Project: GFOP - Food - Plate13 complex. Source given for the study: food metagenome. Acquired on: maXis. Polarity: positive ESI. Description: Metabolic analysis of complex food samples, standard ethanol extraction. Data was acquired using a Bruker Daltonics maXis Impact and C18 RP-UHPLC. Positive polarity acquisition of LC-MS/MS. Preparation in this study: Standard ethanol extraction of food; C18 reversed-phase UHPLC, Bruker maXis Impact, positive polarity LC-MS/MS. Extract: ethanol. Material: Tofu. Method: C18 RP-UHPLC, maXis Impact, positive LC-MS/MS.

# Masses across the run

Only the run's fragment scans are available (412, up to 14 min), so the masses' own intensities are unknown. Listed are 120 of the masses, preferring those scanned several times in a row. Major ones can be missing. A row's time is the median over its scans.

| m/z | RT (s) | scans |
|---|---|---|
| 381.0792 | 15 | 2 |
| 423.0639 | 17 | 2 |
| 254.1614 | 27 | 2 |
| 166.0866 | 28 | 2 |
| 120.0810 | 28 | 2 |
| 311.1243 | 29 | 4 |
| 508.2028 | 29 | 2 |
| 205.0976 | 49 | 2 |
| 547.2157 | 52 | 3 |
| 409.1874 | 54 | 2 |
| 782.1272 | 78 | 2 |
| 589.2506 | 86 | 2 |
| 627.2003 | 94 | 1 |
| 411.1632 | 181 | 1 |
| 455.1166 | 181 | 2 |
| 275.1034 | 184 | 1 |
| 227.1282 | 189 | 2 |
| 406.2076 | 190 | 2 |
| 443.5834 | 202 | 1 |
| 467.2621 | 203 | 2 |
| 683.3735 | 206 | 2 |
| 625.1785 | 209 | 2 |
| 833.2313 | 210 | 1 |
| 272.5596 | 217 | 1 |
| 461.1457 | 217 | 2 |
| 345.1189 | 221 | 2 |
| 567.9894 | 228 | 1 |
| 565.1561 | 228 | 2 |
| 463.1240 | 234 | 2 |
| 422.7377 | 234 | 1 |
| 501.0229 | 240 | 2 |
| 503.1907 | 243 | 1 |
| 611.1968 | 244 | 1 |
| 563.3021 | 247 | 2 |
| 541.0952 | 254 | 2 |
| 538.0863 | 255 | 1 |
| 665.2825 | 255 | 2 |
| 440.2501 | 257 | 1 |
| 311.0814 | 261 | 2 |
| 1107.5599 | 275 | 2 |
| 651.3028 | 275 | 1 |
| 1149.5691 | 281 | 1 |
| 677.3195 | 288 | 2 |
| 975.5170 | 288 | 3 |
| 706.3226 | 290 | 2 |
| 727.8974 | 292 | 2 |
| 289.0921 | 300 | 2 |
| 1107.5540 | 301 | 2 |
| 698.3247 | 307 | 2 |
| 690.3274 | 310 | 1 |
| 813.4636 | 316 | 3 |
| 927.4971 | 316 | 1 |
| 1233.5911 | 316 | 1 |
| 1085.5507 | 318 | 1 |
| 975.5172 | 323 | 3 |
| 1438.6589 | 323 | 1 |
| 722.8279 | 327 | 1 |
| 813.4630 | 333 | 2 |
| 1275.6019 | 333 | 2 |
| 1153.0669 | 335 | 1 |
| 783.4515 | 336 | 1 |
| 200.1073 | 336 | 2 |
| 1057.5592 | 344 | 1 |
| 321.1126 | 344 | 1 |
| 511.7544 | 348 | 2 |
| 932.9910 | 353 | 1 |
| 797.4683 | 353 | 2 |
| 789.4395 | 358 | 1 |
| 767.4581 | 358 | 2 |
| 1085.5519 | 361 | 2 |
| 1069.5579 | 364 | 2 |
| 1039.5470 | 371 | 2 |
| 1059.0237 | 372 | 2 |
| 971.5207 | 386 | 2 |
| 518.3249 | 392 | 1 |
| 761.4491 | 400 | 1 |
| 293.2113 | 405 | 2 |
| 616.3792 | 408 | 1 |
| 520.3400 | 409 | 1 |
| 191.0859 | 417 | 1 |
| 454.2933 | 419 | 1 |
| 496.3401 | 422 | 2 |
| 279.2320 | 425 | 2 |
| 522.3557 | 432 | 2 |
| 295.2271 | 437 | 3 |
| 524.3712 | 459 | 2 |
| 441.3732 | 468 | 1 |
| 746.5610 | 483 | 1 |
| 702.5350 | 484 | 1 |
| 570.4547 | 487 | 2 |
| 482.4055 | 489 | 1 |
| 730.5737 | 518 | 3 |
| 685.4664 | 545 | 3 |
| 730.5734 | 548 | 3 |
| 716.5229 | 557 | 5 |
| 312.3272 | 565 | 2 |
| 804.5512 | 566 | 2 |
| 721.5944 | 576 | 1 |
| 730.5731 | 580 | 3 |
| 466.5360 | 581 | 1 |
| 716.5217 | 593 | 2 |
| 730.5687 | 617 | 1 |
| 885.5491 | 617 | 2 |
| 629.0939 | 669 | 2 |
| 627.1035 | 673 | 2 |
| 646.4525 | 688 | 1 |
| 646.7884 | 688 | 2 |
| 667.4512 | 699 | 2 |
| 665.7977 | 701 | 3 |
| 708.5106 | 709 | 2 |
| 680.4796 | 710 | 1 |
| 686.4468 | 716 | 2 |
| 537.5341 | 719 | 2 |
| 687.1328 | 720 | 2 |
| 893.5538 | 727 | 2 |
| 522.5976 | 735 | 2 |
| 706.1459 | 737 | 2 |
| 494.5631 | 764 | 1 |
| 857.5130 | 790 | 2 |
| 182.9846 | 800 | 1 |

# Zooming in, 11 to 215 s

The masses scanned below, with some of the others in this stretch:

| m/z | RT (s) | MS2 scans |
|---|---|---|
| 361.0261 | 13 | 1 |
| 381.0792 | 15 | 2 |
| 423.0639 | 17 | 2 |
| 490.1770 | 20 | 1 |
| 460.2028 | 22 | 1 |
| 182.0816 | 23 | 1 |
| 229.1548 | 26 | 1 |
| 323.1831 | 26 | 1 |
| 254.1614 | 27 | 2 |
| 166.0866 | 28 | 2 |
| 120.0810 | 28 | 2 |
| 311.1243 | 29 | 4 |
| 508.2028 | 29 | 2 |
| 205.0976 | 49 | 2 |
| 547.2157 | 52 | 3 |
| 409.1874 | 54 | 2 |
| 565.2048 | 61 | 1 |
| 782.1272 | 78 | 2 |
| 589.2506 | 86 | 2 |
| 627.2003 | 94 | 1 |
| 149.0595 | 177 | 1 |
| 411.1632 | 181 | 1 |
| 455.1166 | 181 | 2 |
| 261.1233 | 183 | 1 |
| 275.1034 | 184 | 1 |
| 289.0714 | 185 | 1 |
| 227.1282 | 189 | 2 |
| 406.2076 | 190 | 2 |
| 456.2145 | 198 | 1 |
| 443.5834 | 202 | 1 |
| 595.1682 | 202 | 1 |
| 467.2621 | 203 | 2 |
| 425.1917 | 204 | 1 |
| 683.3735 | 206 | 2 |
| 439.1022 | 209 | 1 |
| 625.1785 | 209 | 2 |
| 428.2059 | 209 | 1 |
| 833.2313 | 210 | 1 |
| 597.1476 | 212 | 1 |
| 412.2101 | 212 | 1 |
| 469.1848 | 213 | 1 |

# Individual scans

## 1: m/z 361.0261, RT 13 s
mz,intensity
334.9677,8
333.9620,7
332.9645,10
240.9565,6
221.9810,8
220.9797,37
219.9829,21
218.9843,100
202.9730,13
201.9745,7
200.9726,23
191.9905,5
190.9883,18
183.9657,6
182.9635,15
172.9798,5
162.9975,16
Likely inorganic or metal-containing ion. Confidence 0.80.

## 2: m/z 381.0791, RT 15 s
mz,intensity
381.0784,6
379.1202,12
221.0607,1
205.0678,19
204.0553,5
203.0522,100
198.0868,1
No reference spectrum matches. Formula candidates: C15H18NaO10+ 0.35.

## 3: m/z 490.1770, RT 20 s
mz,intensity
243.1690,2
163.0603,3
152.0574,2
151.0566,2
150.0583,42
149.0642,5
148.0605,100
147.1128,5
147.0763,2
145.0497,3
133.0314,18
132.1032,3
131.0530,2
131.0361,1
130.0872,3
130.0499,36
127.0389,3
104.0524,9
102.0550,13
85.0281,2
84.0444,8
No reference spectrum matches. No confident formula. Small ions: 130.0499 C5H8NO3+, 102.0550 C4H8NO2+, 84.0444 C4H6NO+.

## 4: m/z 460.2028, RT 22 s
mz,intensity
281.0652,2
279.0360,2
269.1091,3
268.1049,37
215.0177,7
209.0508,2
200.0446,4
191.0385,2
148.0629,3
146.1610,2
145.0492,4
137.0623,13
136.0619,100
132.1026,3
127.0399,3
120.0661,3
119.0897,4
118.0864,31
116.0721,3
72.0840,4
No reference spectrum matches. No confident formula. Small ions: 118.0864 C5H12NO2+.

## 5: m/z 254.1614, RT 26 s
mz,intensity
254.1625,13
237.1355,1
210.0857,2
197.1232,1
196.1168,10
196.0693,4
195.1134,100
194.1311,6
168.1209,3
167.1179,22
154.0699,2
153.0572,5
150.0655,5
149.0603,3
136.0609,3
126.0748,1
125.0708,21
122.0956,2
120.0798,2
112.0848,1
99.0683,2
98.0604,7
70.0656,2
Tentatively Verpacamide A, NC(N)=NCCCC1NC(=O)C2CCCN2C1=O or a related isomer (C11H19N5O2, [M+H]+). Confidence 0.68.
Assigned peaks:
  98.0604 C5H8NO+
  125.0708 C6H9N2O+
  150.0655 C7H8N3O+
  167.1179 C9H15N2O+
  195.1134 C10H15N2O2+
  254.1625 precursor

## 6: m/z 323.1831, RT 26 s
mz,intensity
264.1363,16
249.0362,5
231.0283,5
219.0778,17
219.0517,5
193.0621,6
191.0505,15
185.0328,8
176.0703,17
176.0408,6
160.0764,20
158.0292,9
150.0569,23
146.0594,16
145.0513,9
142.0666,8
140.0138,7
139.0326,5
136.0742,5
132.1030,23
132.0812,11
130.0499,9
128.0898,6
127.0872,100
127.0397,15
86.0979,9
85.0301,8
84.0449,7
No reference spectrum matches. No confident formula. Small ions: 132.0812 C9H10N+, 130.0499 C5H8NO3+, 127.0872 C6H11N2O+, 127.0397 C6H7O3+, 84.0449 C4H6NO+.

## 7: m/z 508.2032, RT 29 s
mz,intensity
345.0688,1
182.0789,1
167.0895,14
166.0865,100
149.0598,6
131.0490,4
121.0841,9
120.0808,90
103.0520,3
Best ion formula, uncertain: C21H34NO13+. Another ion of the same compound would help confirm this. Confidence 0.68.
Assigned peaks:
  120.0808 C8H10N+
  131.0490 C9H7O+
  149.0598 C9H9O2+
  166.0865 C9H12NO2+

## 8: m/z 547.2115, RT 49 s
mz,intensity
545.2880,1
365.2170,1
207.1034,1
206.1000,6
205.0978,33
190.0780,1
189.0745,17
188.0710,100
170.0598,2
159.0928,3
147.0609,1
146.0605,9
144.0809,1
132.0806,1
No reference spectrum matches. Formula candidates: C27H35N2O8S+ 0.15.

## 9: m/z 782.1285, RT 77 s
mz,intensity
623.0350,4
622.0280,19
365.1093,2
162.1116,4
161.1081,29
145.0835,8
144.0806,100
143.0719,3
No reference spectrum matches. No confident formula. Small ions: 161.1081 C10H13N2+, 144.0806 C10H10N+.

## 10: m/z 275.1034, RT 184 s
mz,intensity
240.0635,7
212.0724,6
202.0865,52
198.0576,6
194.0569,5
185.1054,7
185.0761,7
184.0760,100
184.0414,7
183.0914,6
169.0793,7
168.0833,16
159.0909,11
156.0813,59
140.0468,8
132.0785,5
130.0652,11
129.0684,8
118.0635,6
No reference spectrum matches. Formula candidates: C14H15N2O4+ 0.85. If right, neutral C14H14N2O4, [M+H]+. If C14H15N2O4+: fragments: 202.0865 C12H12NO2+, 184.0760 C12H10NO+, 183.0914 C12H11N2+, 156.0813 C11H10N+, 130.0652 C9H8N+.

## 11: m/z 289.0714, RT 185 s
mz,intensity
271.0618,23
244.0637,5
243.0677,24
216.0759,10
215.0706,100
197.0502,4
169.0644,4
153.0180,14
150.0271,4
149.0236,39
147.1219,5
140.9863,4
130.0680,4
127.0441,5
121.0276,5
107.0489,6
Likely Dihydrokaempferol, O=C1c2c(O)cc(O)cc2OC(c2ccc(O)cc2)C1O (C15H12O6, [M+H]+). Confidence 0.72. Class: Flavonoids.
Assigned peaks:
  107.0489 C7H7O+
  149.0236 C8H5O3+
  153.0180 C7H5O4+
  169.0644 C12H9O+
  215.0706 C13H11O3+
  271.0618 C15H11O5+
Candidates for C15H12O6 [M+H]+, with the chance of each:
  Dihydrokaempferol, O=C1c2c(O)cc(O)cc2OC(c2ccc(O)cc2)C1O (0.72)
  none of these (0.28)

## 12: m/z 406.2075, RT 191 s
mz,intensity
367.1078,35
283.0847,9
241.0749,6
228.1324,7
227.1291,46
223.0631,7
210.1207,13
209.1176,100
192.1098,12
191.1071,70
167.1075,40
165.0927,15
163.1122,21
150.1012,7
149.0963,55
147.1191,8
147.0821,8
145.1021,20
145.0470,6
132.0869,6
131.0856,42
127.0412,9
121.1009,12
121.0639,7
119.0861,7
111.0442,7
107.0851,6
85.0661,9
Likely 12:4+3O fatty acyl hexoside, O=C(O)CC1CCC(=O)C1CC=CCCOC1OC(CO)C(O)C(O)C1O or a close isomer (C18H28O9, [M+NH4]+). Confidence 0.71.
Assigned peaks:
  107.0851 C8H11+
  111.0442 C6H7O2+
  119.0861 C9H11+
  121.1009 C9H13+
  131.0856 C10H11+
  145.1021 C11H13+
  149.0963 C10H13O+
  163.1122 C11H15O+
  167.1075 C10H15O2+
  191.1071 C12H15O2+
  209.1176 C12H17O3+
  227.1291 C12H19O4+
Candidates for C18H28O9 [M+NH4]+, with the chance of each:
  12:4+3O fatty acyl hexoside, O=C(O)CC1CCC(=O)C1CC=CCCOC1OC(CO)C(O)C(O)C1O (0.11)
  CC=CC(CC1C(=O)CCC1CC(=O)O)OC1OC(CO)C(O)C(O)C1O (0.06)
  beta-Glucopyranosyl-11-hydroxyjasmonic acid, CC(C=CCC1C(=O)CCC1CC(=O)O)OC1OC(CO)C(O)C(O)C1O (0.04)
  O=C(O)CC1CCC(=O)C1CC=CCCOC1C(CO)OC(O)C(O)C1O (0.03)
  none of these (0.76)

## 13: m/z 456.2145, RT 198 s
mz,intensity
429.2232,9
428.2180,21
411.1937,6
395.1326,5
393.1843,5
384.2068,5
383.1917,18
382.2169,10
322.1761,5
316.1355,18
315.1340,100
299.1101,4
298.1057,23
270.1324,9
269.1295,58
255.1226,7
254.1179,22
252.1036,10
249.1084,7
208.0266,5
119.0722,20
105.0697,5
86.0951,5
Tentatively Renieramide, CC(C)CC1NC(=O)C(N)Cc2ccc(O)c(c2)Oc2ccc(cc2)CC(C(=O)O)NC1=O or a related isomer (C24H29N3O6, [M+H]+). Confidence 0.51.
Assigned peaks:
  105.0697 C8H9+
  119.0722 C8H9N+•
  249.1084 C9H17N2O6+
  252.1036 C16H14NO2+
  254.1179 C16H16NO2+
  269.1295 C16H17N2O2+
  315.1340 C17H19N2O4+
  322.1761 C16H24N3O4+
  411.1937 C23H27N2O5+
  428.2180 C23H30N3O5+
Candidates for C24H29N3O6 [M+H]+, with the chance of each:
  Renieramide, CC(C)CC1NC(=O)C(N)Cc2ccc(O)c(c2)Oc2ccc(cc2)CC(C(=O)O)NC1=O (0.35)
  CCC(C)C1NC(=O)C(N)Cc2ccc(O)c(c2)Oc2ccc(cc2)CC(C(=O)O)NC1=O (in silico) (0.07)
  none of these (0.58)

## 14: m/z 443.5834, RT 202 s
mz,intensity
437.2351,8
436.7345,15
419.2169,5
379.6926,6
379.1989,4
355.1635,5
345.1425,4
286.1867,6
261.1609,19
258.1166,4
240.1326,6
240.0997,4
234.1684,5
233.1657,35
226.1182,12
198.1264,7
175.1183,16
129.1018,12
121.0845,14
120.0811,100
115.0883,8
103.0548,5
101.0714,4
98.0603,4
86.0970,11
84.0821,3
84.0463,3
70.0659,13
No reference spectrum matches. No confident formula. Small ions: 120.0811 C8H10N+, 103.0548 C8H7+, 86.0970 C5H12N+, 70.0659 C4H8N+.

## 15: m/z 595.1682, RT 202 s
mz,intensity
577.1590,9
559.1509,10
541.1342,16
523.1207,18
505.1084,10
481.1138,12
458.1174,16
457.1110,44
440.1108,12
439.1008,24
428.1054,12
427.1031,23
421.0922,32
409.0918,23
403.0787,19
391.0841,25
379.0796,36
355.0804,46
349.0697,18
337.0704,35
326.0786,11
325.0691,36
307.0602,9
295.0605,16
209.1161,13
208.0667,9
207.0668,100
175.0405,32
Composition C27H31O15+; not identified further. This scan alone may not settle the call.

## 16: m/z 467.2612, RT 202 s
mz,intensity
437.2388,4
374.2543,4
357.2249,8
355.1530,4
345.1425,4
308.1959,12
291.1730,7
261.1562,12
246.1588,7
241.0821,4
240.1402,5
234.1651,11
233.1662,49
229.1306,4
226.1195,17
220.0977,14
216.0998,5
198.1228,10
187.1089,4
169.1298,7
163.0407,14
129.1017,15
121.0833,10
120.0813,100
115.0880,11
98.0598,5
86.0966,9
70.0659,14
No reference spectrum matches. No confident formula. Small ions: 120.0813 C8H10N+, 86.0966 C5H12N+, 70.0659 C4H8N+.

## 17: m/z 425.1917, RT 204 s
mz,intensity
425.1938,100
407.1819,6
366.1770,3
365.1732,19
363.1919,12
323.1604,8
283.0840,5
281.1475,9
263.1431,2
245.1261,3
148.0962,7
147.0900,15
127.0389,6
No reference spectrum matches. No confident formula. Losses from the precursor: H2O to 407.1819.

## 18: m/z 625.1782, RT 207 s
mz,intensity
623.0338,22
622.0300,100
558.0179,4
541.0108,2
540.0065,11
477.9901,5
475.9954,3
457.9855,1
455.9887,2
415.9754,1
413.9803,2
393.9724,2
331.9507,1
Composition C28H33O16+; not identified further. Much of the strong signal is not assigned to this ion.

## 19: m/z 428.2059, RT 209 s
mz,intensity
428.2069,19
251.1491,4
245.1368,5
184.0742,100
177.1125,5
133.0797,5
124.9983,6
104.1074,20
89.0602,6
Probably LPC 9:1;O2, C17H34NO9P, as [M+H]+. Confidence 0.86.
Assigned peaks:
  89.0602 C4H9O2+
  104.1074 C5H14NO+
  177.1125 C8H17O4+
  184.0742 C5H15NO4P+
  251.1491 C11H23O6+
  428.2069 precursor

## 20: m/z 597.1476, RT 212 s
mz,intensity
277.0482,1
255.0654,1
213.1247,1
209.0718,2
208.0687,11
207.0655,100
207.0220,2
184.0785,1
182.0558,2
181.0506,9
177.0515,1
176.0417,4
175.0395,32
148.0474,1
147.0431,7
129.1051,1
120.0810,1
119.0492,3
Best ion formula, uncertain: C26H29O16+. Confidence 0.79. Class: Organooxygen compounds.
Assigned peaks:
  175.0395 C10H7O3+
  181.0506 C9H9O4+
  207.0655 C11H11O4+

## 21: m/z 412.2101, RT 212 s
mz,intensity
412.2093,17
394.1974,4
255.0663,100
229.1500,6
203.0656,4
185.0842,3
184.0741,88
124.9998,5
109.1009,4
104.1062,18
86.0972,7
Composition C17H35NO8P+; not identified further. Confidence 0.99.
Assigned peaks:
  86.0972 C5H12N+
  104.1062 C5H14NO+
  124.9998 C2H6O4P+
  184.0741 C5H15NO4P+
  394.1974 C17H33NO7P+
  412.2093 precursor

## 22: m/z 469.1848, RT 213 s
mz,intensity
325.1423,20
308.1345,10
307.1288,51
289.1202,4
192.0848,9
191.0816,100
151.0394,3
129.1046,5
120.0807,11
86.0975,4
Best ion formula, uncertain: C21H29N2O10+. Confidence 0.85.
Assigned peaks:
  120.0807 C8H10N+
  191.0816 C10H11N2O2+
  289.1202 C15H17N2O4+
  307.1288 C15H19N2O5+
  325.1423 C20H21O4+

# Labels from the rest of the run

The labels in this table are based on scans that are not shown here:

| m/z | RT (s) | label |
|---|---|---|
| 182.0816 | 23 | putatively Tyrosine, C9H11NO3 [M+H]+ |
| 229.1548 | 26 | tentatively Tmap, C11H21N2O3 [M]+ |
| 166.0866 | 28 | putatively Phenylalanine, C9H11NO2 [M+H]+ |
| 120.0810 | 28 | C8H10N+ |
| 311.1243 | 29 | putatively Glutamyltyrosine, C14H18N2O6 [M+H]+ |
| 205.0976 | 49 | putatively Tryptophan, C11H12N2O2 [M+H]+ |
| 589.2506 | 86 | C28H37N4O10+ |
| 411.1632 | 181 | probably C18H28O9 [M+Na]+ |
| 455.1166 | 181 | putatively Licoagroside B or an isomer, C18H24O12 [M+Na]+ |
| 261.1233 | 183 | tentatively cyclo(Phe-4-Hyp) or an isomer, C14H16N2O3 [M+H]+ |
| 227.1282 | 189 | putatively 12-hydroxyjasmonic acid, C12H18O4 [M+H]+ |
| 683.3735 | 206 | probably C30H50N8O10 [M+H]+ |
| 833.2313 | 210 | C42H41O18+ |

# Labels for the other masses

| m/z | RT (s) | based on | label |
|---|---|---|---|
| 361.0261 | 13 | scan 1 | probably an inorganic or metal-containing ion |
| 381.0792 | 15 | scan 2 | unknown |
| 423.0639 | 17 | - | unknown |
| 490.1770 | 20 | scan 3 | unknown |
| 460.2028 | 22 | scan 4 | unknown |
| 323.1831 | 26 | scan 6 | unknown |
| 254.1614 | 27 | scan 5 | tentatively Verpacamide A or an isomer, C11H19N5O2 [M+H]+ |
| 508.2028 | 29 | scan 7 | tentatively C21H34NO13+ |
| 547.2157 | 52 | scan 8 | unknown |
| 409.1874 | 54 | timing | probably [2M+H]+ of the molecule that gives 205.0976 (putatively Tryptophan) |
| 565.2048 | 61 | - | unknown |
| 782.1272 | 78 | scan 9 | unknown |
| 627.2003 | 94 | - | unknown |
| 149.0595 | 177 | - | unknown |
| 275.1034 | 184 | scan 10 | unknown |
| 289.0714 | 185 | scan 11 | likely Dihydrokaempferol, C15H12O6 [M+H]+ |
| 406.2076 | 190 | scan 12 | likely 12:4+3O fatty acyl hexoside or an isomer, C18H28O9 [M+NH4]+ |
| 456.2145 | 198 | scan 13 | tentatively Renieramide or an isomer, C24H29N3O6 [M+H]+ |
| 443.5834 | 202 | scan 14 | unknown |
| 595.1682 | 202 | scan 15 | probably C27H31O15+ |
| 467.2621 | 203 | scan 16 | unknown |
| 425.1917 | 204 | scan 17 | unknown |
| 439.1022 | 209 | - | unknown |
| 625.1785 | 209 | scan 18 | probably C28H33O16+ (the spectrum may be mixed) |
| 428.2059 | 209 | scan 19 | likely LPC 9:1;O2, C17H34NO9P [M+H]+ |
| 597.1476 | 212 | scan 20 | tentatively C26H29O16+ |
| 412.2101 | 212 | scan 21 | C17H35NO8P+ |
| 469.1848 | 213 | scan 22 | tentatively C21H29N2O10+ |

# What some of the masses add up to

- At 49 s, 2 masses probably come from one molecule, putatively Tryptophan (C11H12N2O2): 205.0976 [M+H]+ and 409.1874 [2M+H]+.